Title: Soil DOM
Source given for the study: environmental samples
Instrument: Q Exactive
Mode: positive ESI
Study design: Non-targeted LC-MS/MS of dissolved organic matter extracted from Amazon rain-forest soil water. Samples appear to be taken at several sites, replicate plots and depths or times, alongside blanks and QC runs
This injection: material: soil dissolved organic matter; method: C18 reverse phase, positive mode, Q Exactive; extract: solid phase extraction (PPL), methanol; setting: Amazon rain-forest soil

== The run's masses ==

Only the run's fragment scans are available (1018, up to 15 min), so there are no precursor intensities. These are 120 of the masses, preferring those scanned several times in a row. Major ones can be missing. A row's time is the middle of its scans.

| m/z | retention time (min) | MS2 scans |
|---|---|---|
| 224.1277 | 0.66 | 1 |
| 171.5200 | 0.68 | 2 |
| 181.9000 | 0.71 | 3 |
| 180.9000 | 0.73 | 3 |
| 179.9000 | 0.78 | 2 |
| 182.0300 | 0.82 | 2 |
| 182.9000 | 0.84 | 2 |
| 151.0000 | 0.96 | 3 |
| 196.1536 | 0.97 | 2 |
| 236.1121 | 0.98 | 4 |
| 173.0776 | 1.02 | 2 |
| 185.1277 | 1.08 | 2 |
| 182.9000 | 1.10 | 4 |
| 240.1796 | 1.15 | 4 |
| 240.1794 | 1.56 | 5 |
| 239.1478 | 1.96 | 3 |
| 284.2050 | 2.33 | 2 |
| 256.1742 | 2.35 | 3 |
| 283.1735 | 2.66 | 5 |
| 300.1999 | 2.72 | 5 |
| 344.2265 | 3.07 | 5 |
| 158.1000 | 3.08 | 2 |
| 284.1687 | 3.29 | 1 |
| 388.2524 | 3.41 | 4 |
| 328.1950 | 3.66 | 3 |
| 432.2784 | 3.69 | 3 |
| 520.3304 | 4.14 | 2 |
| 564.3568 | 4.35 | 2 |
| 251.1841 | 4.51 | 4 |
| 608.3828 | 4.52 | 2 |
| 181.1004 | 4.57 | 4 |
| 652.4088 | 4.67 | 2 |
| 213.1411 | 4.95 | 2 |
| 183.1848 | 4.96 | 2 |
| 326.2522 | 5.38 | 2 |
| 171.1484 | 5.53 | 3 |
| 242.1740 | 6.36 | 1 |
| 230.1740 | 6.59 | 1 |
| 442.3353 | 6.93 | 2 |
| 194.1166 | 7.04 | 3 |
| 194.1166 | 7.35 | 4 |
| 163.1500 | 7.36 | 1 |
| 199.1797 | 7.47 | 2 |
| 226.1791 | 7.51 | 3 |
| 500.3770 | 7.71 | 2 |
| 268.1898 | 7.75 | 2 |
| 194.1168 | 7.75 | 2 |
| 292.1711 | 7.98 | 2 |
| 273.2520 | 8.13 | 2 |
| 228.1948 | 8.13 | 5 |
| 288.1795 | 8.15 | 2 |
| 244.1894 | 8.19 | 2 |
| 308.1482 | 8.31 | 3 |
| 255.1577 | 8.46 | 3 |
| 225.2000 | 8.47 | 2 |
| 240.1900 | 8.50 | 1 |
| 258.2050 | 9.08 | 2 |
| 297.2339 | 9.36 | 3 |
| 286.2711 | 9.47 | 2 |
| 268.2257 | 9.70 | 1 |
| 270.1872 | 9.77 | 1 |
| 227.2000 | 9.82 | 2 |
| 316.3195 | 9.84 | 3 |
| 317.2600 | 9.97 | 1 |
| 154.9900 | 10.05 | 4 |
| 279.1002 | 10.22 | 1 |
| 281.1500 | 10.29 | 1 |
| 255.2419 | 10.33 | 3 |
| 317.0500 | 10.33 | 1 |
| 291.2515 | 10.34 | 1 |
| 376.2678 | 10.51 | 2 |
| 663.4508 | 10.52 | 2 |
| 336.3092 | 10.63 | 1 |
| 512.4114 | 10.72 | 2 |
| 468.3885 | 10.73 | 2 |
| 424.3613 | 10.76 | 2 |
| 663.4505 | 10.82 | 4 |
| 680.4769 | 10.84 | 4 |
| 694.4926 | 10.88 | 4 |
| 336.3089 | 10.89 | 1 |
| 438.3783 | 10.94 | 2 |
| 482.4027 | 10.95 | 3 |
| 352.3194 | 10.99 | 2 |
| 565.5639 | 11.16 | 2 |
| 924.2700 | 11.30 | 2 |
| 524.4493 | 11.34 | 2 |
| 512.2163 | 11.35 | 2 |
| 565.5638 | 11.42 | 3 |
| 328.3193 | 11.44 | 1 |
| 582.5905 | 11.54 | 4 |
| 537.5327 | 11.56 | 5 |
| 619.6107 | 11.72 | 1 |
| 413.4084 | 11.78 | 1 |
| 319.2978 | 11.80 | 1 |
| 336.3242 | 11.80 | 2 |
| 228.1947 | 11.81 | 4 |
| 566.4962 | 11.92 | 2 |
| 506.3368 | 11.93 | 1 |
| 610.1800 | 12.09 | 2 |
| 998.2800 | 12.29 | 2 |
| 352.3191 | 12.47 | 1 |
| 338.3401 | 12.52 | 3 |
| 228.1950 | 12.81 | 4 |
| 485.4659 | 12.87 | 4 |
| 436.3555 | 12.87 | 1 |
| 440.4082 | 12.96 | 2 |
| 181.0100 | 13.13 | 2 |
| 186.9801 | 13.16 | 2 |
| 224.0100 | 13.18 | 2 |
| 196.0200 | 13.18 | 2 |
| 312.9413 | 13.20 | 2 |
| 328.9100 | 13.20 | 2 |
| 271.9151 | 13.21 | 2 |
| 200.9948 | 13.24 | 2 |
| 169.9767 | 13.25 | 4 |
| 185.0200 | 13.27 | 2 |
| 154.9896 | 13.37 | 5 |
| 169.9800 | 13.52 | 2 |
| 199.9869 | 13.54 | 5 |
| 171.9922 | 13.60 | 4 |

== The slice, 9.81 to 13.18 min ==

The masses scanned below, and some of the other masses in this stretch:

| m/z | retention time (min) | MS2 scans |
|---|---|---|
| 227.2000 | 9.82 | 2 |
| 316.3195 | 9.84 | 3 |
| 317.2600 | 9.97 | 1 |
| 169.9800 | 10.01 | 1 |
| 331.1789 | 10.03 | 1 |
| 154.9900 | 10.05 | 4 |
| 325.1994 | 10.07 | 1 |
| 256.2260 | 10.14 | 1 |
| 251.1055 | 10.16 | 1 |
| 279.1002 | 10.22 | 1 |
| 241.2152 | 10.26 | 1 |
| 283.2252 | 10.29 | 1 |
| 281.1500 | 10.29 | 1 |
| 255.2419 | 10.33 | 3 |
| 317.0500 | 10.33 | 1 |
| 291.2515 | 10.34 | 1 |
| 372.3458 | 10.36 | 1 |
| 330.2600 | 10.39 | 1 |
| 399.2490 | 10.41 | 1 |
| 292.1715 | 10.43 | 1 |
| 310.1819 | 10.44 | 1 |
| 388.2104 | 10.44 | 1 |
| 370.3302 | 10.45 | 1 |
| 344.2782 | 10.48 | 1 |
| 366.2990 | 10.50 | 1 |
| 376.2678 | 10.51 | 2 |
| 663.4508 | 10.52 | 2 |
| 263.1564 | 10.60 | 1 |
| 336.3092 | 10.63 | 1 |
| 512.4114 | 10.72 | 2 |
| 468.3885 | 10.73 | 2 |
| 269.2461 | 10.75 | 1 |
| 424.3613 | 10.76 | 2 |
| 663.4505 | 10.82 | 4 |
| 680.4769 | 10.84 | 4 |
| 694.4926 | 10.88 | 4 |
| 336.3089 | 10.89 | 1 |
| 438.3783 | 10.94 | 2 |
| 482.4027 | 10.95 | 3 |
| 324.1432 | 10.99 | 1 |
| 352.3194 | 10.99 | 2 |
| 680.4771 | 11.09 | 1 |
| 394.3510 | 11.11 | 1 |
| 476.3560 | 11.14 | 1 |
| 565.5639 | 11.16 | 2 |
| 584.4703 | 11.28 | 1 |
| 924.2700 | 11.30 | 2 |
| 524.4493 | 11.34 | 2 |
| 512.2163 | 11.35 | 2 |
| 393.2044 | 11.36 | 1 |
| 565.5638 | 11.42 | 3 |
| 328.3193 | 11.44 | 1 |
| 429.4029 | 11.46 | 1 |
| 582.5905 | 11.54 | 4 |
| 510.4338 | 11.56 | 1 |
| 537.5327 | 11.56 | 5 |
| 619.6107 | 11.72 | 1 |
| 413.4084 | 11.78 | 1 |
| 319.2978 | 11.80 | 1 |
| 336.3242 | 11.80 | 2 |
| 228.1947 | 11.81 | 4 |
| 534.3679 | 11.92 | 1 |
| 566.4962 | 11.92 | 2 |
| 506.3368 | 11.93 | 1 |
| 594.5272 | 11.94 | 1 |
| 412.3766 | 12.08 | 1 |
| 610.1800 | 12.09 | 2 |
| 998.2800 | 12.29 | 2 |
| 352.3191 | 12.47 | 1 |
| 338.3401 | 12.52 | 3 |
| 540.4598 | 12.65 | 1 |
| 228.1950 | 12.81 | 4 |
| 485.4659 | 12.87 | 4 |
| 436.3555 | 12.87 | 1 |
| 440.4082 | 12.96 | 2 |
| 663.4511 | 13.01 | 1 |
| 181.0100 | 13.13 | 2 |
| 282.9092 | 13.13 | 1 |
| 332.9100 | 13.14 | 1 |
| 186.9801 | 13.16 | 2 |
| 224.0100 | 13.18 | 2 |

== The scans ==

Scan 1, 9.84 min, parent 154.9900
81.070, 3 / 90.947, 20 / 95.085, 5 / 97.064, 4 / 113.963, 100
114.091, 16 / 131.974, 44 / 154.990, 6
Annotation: Reads as iron adduct ion (FeC4H7N2O+).

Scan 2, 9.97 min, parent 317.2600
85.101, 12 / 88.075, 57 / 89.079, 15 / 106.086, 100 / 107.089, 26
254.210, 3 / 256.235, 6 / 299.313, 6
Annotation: Fragments with one fitting formula: 106.086 C4H12NO2+, 88.075 C4H10NO+, 85.101 C6H13+.

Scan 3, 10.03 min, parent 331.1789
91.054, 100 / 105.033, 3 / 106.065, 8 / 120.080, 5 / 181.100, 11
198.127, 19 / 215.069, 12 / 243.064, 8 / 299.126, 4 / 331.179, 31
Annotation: The ion is C22H23N2O+.
Assigned peaks:
  91.054 C7H7+
  106.065 C7H8N+
  120.080 C8H10N+
  181.100 C14H13+ loss of C8H10N2O
  198.127 C14H16N+ loss of C8H7NO
  331.179 C22H23N2O+ (precursor)

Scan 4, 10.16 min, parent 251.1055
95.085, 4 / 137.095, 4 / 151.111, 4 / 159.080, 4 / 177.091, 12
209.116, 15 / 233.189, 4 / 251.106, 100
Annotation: Fragments with one fitting formula: 137.095 C9H13O+, 95.085 C7H11+.

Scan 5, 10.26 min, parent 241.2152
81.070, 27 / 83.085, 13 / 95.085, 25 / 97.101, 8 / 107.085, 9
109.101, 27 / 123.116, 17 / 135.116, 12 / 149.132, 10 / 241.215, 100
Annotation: Likely formula C15H28O2 ([M+H]+, ion C15H29O2+).
Assigned peaks:
  81.070 C6H9+ loss of C9H20O2
  83.085 C6H11+ loss of C9H18O2
  95.085 C7H11+ loss of C8H18O2
  97.101 C7H13+ loss of C8H16O2
  107.085 C8H11+
  109.101 C8H13+ loss of C7H16O2
  123.116 C9H15+ loss of C6H14O2
  241.215 C15H29O2+ (precursor)

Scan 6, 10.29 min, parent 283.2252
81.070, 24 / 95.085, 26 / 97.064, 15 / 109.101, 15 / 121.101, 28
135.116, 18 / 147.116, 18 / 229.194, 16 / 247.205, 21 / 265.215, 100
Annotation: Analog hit: FA 18:2;O | [M+H]+ | delta -14.0157 | -CH2. 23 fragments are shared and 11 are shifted. Likely C17H30O3, observed as [M+H]+. Reads as one CH2 fewer (demethylated form or lower homolog). The scaffold is a hypothesis.
Assigned peaks:
  81.070 C6H9+
  95.085 C7H11+ loss of C10H20O3
  97.064 C6H9O+ loss of C11H22O2
  109.101 C8H13+ loss of C9H18O3
  121.101 C9H13+ loss of C8H18O3
  135.116 C10H15+ loss of C7H16O3
  147.116 C11H15+
  229.194 C17H25+ loss of 3 H2O
  247.205 C17H27O+ loss of 2 H2O
  265.215 C17H29O2+ loss of H2O

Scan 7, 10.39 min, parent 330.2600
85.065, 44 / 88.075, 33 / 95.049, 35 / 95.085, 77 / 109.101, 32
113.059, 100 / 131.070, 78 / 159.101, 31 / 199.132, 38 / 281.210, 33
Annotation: The ion is C16H37NNaO4+. This ion alone may not settle the call.
Assigned peaks:
  85.065 C5H9O+
  88.075 C4H10NO+
  95.049 C6H7O+
  95.085 C7H11+
  109.101 C8H13+
  113.059 C6H9O2+
  131.070 C6H11O3+
  159.101 C8H15O3+

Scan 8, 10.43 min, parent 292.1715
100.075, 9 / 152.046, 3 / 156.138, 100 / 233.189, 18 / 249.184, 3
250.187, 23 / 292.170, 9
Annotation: The ion is C17H26NOS+. This ion alone may not settle the call.
Assigned peaks:
  100.075 C5H10NO+ loss of C12H16S
  156.138 C9H18NO+ loss of C8H8S
  233.189 C16H25O+ loss of CHNS
  292.170 C17H26NOS+ (precursor)

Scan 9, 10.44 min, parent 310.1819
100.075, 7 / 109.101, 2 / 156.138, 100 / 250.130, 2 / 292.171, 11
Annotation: Likely formula C17H27NO2S ([M+H]+, ion C17H28NO2S+).
Assigned peaks:
  100.075 C5H10NO+
  156.138 C9H18NO+ loss of C8H10OS
  292.171 C17H26NOS+ loss of H2O

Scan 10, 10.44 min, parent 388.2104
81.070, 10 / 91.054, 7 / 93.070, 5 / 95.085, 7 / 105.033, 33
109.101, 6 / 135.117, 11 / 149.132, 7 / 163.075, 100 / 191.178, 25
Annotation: The ion is C22H30NO5+.
Assigned peaks:
  81.070 C6H9+
  91.054 C7H7+
  93.070 C7H9+
  95.085 C7H11+
  105.033 C7H5O+
  109.101 C8H13+
  135.117 C10H15+
  149.132 C11H17+
  163.075 C10H11O2+
  191.178 C14H23+ loss of C8H7NO5

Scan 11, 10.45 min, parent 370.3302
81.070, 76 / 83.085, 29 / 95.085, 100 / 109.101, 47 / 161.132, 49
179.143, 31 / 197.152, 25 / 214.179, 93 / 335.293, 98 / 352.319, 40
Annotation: The ion is C22H44NO3+.
Assigned peaks:
  81.070 C6H9+
  83.085 C6H11+
  95.085 C7H11+
  109.101 C8H13+
  161.132 C12H17+
  179.143 C12H19O+
  197.152 C12H21O2+ loss of C10H23NO
  214.179 C12H24NO2+ loss of C10H20O
  335.293 C22H39O2+ loss of H2O + NH3
  352.319 C22H42NO2+ loss of H2O

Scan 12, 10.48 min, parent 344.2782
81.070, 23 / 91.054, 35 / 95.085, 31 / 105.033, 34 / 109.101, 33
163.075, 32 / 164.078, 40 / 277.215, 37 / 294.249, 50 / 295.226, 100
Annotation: Likely formula C19H34O4 ([M+NH4]+, ion C19H38NO4+).
Assigned peaks:
  81.070 C6H9+
  91.054 C7H7+
  95.085 C7H11+
  105.033 C7H5O+
  109.101 C8H13+
  163.075 C10H11O2+
  277.215 C18H29O2+
  295.226 C18H31O3+

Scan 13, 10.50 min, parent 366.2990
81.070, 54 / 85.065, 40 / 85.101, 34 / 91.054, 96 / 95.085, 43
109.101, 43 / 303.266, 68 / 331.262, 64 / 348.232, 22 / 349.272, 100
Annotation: The ion is C22H40NO3+.
Assigned peaks:
  81.070 C6H9+
  85.065 C5H9O+
  85.101 C6H13+
  91.054 C7H7+
  95.085 C7H11+
  109.101 C8H13+
  303.266 C21H35O+ loss of CH5NO2
  331.262 C22H35O2+ loss of H2O + NH3
  349.272 C22H37O3+ loss of NH3

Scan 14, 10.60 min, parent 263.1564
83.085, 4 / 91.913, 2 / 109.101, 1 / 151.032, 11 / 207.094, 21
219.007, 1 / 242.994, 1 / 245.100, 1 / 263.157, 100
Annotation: Likely formula C15H22N2S ([M+H]+, ion C15H23N2S+).
Assigned peaks:
  83.085 C6H11+ loss of C9H12N2S
  109.101 C8H13+ loss of C7H10N2S
  151.032 C7H7N2S+ loss of C8H16
  207.094 C11H15N2S+ loss of C4H8
  263.157 C15H23N2S+ (precursor)
Structure candidates for C15H22N2S [M+H]+, most likely first:
  N,N-dibutyl-1,3-benzothiazol-2-amine, CCCCN(CCCC)c1nc2ccccc2s1 (0.48)
  1-butyl-2-butylsulfanylbenzimidazole, CCCCSc1nc2ccccc2n1CCCC (0.18)
  none of these (0.34)

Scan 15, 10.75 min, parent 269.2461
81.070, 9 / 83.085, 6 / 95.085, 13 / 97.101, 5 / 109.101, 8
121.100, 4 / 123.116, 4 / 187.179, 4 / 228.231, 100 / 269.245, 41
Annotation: The ion is C17H33O2+. Much of the strong signal is not assigned to this ion.

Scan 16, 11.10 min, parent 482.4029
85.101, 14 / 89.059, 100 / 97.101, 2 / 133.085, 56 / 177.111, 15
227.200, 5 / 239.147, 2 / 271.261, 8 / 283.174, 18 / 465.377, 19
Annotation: Likely formula C25H52O7 ([M+NH4]+, ion C25H56NO7+). Class: Organooxygen compounds.
Assigned peaks:
  85.101 C6H13+
  227.200 C14H27O2+
  283.174 C12H27O7+ loss of C13H29N
  465.377 C25H53O7+ loss of NH3

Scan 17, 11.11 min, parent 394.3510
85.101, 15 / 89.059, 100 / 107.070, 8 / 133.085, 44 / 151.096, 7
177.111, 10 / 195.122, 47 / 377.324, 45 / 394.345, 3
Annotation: Likely formula C21H44O5 ([M+NH4]+, ion C21H48NO5+). Class: Organooxygen compounds.
Assigned peaks:
  85.101 C6H13+
  107.070 C4H11O3+
  151.096 C6H15O4+
  195.122 C8H19O5+ loss of C13H29N
  377.324 C21H45O5+ loss of NH3
Structure candidates for C21H44O5 [M+NH4]+, most likely first:
  2-[2-[2-(2-tridecoxyethoxy)ethoxy]ethoxy]ethanol, CCCCCCCCCCCCCOCCOCCOCCOCCO (0.13)
  2-[2-[2-(2-tridecan-7-yloxyethoxy)ethoxy]ethoxy]ethanol, CCCCCCC(CCCCCC)OCCOCCOCCOCCO (0.06)
  CCCCCCCCCCCC(C)OCCOCCOCCOCCO (in silico) (0.04)
  none of these (0.77)

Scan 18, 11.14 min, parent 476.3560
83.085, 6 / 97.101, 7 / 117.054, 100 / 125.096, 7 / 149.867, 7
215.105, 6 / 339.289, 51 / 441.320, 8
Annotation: Ion formula probably C25H50NO7+.
Assigned peaks:
  83.085 C6H11+
  97.101 C7H13+
  117.054 C5H9O3+
  125.096 C8H13O+
  215.105 C14H15O2+
  339.289 C21H39O3+ loss of C4H11NO4
  441.320 C25H45O6+ loss of H2O + NH3
Structure candidates for C25H46O7 [M+NH4]+, most likely first:
  [2-acetyloxy-3-(2-acetyloxyhexadecoxy)propyl] acetate, CCCCCCCCCCCCCCC(COCC(COC(C)=O)OC(C)=O)OC(C)=O (0.21)
  CCCCCCCCCCCCCCCC(CC(=O)OC(CO)COC(C)=O)OC(C)=O (0.10)
  none of these (0.69)

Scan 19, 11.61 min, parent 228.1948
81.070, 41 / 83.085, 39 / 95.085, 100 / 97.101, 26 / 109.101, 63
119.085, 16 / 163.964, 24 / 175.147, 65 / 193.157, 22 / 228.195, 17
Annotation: The ion is C13H26NO2+. Class: Fatty Acyls.
Assigned peaks:
  81.070 C6H9+ loss of C7H17NO2
  83.085 C6H11+ loss of C7H15NO2
  95.085 C7H11+ loss of C6H15NO2
  97.101 C7H13+ loss of C6H13NO2
  109.101 C8H13+ loss of C5H13NO2
  119.085 C9H11+
  175.147 C13H19+ loss of 2 H2O + NH3
  193.157 C13H21O+ loss of H2O + NH3
  228.195 C13H26NO2+ (precursor)

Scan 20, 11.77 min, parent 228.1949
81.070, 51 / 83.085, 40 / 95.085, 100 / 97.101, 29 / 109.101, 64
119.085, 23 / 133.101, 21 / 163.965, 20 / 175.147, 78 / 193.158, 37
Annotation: The ion is C13H26NO2+. Class: Fatty Acyls.
Assigned peaks:
  81.070 C6H9+ loss of C7H17NO2
  83.085 C6H11+ loss of C7H15NO2
  95.085 C7H11+ loss of C6H15NO2
  97.101 C7H13+ loss of C6H13NO2
  109.101 C8H13+ loss of C5H13NO2
  119.085 C9H11+
  133.101 C10H13+
  175.147 C13H19+ loss of 2 H2O + NH3
  193.158 C13H21O+ loss of H2O + NH3

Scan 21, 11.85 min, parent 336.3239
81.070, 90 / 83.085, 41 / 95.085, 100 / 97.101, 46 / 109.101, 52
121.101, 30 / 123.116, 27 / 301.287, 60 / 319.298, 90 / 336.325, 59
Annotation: The ion is C22H42NO+.
Assigned peaks:
  81.070 C6H9+
  83.085 C6H11+
  95.085 C7H11+
  97.101 C7H13+
  109.101 C8H13+
  121.101 C9H13+
  123.116 C9H15+
  301.287 C22H37+ loss of H2O + NH3
  319.298 C22H39O+ loss of NH3
  336.325 C22H42NO+ (precursor)

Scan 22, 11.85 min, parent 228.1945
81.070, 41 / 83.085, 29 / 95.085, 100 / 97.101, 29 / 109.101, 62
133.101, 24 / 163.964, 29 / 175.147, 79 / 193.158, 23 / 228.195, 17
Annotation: The ion is C13H26NO2+. Class: Fatty Acyls.
Assigned peaks:
  81.070 C6H9+ loss of C7H17NO2
  83.085 C6H11+ loss of C7H15NO2
  95.085 C7H11+ loss of C6H15NO2
  97.101 C7H13+ loss of C6H13NO2
  109.101 C8H13+ loss of C5H13NO2
  133.101 C10H13+
  175.147 C13H19+ loss of 2 H2O + NH3
  193.158 C13H21O+ loss of H2O + NH3
  228.195 C13H26NO2+ (precursor)

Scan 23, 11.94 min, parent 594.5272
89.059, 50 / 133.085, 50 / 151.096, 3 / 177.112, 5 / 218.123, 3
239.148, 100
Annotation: Fragments with one fitting formula: 133.085 C6H13O3+, 89.059 C4H9O2+. Commonly read as 133.085 (polyethylene glycol unit), 89.059 (polyethylene glycol unit), though other structures fit.

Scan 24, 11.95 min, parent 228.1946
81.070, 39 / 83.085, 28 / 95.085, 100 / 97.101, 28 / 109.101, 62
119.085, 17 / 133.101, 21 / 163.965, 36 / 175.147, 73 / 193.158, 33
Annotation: The ion is C13H26NO2+. Class: Fatty Acyls.
Assigned peaks:
  81.070 C6H9+ loss of C7H17NO2
  83.085 C6H11+ loss of C7H15NO2
  95.085 C7H11+ loss of C6H15NO2
  97.101 C7H13+ loss of C6H13NO2
  109.101 C8H13+ loss of C5H13NO2
  119.085 C9H11+
  133.101 C10H13+
  175.147 C13H19+ loss of 2 H2O + NH3
  193.158 C13H21O+ loss of H2O + NH3

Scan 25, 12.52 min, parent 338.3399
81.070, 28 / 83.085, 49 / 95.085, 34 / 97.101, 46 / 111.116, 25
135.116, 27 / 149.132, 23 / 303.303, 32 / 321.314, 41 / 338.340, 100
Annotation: The ion is C22H44NO+. Class: Fatty Acyls. Possibly formed in the source.
Assigned peaks:
  81.070 C6H9+
  83.085 C6H11+
  95.085 C7H11+
  97.101 C7H13+
  111.116 C8H15+
  135.116 C10H15+
  149.132 C11H17+
  303.303 C22H39+ loss of H2O + NH3
  321.314 C22H41O+ loss of NH3
  338.340 C22H44NO+ (precursor)

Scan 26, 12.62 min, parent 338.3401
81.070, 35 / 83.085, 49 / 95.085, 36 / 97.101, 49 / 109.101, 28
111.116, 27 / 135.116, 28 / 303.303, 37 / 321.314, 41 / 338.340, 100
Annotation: Likely formula C22H43NO ([M+H]+, ion C22H44NO+). Class: Fatty Acyls.
Assigned peaks:
  81.070 C6H9+
  83.085 C6H11+
  95.085 C7H11+
  97.101 C7H13+
  109.101 C8H13+
  111.116 C8H15+
  135.116 C10H15+
  303.303 C22H39+ loss of H2O + NH3
  321.314 C22H41O+ loss of NH3
  338.340 C22H44NO+ (precursor)

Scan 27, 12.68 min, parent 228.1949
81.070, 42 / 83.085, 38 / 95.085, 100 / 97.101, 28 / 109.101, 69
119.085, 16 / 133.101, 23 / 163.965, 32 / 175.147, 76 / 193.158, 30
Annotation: The ion is C13H26NO2+. Class: Fatty Acyls.
Assigned peaks:
  81.070 C6H9+ loss of C7H17NO2
  83.085 C6H11+ loss of C7H15NO2
  95.085 C7H11+ loss of C6H15NO2
  97.101 C7H13+ loss of C6H13NO2
  109.101 C8H13+ loss of C5H13NO2
  119.085 C9H11+
  133.101 C10H13+
  175.147 C13H19+ loss of 2 H2O + NH3
  193.158 C13H21O+ loss of H2O + NH3

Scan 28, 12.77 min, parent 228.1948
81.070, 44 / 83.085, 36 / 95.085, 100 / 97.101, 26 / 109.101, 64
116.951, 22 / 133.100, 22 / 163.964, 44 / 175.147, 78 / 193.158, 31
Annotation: The ion is C13H26NO2+. Class: Fatty Acyls.
Assigned peaks:
  81.070 C6H9+ loss of C7H17NO2
  83.085 C6H11+ loss of C7H15NO2
  95.085 C7H11+ loss of C6H15NO2
  97.101 C7H13+ loss of C6H13NO2
  109.101 C8H13+ loss of C5H13NO2
  133.100 C10H13+
  175.147 C13H19+ loss of 2 H2O + NH3
  193.158 C13H21O+ loss of H2O + NH3

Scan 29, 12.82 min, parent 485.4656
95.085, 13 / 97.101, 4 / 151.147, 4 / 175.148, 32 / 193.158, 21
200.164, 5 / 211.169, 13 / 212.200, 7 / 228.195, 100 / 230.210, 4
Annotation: C29H61N2O3+ fits the precursor's mass; [M+H]+ of C29H60N2O3. Structure not assigned.
Assigned peaks:
  95.085 C7H11+
  97.101 C7H13+
  151.147 C11H19+
  175.148 C13H19+
  193.158 C13H21O+
  200.164 C11H22NO2+
  211.169 C13H23O2+
  212.200 C13H26NO+
  228.195 C13H26NO2+
  230.210 C13H28NO2+

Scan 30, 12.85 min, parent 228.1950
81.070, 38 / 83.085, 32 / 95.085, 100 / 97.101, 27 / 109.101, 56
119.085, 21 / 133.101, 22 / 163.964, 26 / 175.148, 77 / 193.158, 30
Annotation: The ion is C13H26NO2+. Class: Fatty Acyls.
Assigned peaks:
  81.070 C6H9+ loss of C7H17NO2
  83.085 C6H11+ loss of C7H15NO2
  95.085 C7H11+ loss of C6H15NO2
  97.101 C7H13+ loss of C6H13NO2
  109.101 C8H13+ loss of C5H13NO2
  119.085 C9H11+
  133.101 C10H13+
  175.148 C13H19+ loss of 2 H2O + NH3
  193.158 C13H21O+ loss of H2O + NH3

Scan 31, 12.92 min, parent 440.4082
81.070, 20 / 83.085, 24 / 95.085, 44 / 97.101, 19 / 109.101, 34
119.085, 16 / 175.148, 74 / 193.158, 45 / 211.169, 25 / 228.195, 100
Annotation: C27H54NO3+ fits the precursor's mass; [M+H]+ of C27H53NO3. Structure not assigned.
Assigned peaks:
  81.070 C6H9+
  83.085 C6H11+
  95.085 C7H11+
  97.101 C7H13+
  109.101 C8H13+
  119.085 C9H11+
  175.148 C13H19+
  193.158 C13H21O+
  211.169 C13H23O2+
  228.195 C13H26NO2+

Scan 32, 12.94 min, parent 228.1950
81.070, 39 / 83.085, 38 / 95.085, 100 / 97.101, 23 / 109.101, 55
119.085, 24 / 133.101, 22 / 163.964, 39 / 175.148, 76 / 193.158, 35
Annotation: The ion is C13H26NO2+. Class: Fatty Acyls.
Assigned peaks:
  81.070 C6H9+ loss of C7H17NO2
  83.085 C6H11+ loss of C7H15NO2
  95.085 C7H11+ loss of C6H15NO2
  97.101 C7H13+ loss of C6H13NO2
  109.101 C8H13+ loss of C5H13NO2
  119.085 C9H11+
  133.101 C10H13+
  175.148 C13H19+ loss of 2 H2O + NH3
  193.158 C13H21O+ loss of H2O + NH3

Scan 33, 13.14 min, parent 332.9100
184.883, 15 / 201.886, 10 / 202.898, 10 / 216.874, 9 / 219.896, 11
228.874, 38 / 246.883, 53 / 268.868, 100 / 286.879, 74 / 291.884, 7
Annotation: Likely inorganic or metal-containing ion.

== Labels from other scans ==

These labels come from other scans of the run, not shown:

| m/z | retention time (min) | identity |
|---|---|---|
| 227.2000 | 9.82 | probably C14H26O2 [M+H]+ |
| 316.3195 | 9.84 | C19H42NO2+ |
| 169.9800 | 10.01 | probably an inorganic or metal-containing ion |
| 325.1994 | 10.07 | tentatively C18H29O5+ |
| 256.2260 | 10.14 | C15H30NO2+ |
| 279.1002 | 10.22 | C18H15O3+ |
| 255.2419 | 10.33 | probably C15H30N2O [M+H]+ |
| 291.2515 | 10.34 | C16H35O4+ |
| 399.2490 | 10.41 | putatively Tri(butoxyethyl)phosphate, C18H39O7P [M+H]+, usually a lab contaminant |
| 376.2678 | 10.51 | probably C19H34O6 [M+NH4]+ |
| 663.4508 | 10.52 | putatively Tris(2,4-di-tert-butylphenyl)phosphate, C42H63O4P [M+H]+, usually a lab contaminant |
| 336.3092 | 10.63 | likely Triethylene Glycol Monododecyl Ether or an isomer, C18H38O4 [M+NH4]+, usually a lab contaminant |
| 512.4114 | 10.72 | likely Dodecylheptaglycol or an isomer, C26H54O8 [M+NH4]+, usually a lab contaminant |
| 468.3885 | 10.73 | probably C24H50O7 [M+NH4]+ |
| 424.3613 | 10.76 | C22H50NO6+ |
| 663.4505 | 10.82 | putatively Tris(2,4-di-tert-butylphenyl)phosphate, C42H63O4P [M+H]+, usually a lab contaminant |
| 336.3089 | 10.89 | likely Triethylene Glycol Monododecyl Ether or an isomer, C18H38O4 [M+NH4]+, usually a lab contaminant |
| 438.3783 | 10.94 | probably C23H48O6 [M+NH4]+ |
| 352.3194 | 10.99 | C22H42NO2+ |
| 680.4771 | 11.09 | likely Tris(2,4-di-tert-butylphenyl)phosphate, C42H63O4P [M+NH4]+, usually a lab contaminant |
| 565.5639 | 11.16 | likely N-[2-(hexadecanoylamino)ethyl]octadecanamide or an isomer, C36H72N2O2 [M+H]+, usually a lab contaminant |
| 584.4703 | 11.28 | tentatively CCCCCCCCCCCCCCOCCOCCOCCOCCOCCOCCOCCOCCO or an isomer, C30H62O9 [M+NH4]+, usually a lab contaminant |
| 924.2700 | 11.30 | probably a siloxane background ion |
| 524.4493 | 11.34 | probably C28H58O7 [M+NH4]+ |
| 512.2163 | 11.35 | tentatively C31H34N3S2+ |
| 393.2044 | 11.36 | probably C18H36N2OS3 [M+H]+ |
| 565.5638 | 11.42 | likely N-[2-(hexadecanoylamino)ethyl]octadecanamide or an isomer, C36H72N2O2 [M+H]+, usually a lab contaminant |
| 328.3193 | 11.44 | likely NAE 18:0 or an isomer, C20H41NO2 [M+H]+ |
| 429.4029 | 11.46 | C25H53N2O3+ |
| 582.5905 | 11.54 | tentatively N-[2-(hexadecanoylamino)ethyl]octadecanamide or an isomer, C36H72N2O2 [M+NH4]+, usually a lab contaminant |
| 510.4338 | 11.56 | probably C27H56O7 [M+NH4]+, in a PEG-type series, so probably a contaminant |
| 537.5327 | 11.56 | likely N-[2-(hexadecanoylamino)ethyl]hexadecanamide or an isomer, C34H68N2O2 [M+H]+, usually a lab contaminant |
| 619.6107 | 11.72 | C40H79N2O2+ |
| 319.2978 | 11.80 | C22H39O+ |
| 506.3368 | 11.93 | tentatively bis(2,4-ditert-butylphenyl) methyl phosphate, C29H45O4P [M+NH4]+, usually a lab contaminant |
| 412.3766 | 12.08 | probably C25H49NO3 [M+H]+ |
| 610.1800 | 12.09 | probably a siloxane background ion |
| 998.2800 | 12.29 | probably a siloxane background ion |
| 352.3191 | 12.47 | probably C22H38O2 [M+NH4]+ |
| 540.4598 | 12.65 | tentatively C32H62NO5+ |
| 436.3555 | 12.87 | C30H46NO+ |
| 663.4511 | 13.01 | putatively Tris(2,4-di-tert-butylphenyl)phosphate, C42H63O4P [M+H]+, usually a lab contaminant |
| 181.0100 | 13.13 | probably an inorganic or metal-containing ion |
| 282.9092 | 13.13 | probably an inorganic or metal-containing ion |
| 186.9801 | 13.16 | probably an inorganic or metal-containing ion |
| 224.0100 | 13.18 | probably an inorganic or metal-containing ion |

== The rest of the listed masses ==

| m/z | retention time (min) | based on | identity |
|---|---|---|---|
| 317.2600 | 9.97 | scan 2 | unassigned |
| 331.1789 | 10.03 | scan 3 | C22H23N2O+ |
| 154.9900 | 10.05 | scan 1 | probably an iron adduct ion |
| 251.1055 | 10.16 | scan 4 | unassigned |
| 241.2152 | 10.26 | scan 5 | probably C15H28O2 [M+H]+ |
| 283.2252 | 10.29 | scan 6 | probably C17H30O3 [M+H]+ |
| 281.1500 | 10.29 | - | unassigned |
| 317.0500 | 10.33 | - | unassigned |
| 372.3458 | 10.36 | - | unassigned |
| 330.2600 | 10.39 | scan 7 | probably C16H37NNaO4+ |
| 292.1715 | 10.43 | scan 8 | probably C17H26NOS+ |
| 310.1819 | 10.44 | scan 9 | probably C17H27NO2S [M+H]+ |
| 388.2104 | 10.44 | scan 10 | C22H30NO5+ |
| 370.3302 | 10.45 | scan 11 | C22H44NO3+ |
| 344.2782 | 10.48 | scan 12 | probably C19H34O4 [M+NH4]+ |
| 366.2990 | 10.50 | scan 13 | C22H40NO3+ |
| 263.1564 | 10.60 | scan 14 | probably C15H22N2S [M+H]+ |
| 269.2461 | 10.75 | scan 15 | probably C17H33O2+ (the spectrum may be mixed) |
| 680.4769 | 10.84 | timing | probably [M+NH4]+ of the molecule that gives 663.4505 (putatively Tris(2,4-di-tert-butylphenyl)phosphate), usually a lab contaminant |
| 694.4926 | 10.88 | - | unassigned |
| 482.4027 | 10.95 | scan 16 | probably C25H52O7 [M+NH4]+ |
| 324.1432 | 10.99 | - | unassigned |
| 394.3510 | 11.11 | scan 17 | probably C21H44O5 [M+NH4]+ |
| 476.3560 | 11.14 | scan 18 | tentatively C25H50NO7+ |
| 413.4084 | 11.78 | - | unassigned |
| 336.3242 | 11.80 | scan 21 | C22H42NO+ |
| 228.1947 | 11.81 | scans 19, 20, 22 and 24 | C13H26NO2+ |
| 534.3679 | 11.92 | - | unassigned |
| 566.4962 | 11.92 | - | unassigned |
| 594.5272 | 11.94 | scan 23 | unassigned |
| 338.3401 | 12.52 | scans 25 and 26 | probably C22H43NO [M+H]+ |
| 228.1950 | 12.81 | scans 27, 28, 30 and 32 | C13H26NO2+ |
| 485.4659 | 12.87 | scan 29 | probably C29H60N2O3 [M+H]+ |
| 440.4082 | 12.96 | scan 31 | probably C27H53NO3 [M+H]+ |
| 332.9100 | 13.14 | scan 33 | probably an inorganic or metal-containing ion |

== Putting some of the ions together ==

- At 10.82 min, 2 masses probably come from one molecule, putatively Tris(2,4-di-tert-butylphenyl)phosphate (C42H63O4P), usually a lab contaminant: 663.4505 [M+H]+ and 680.4769 [M+NH4]+.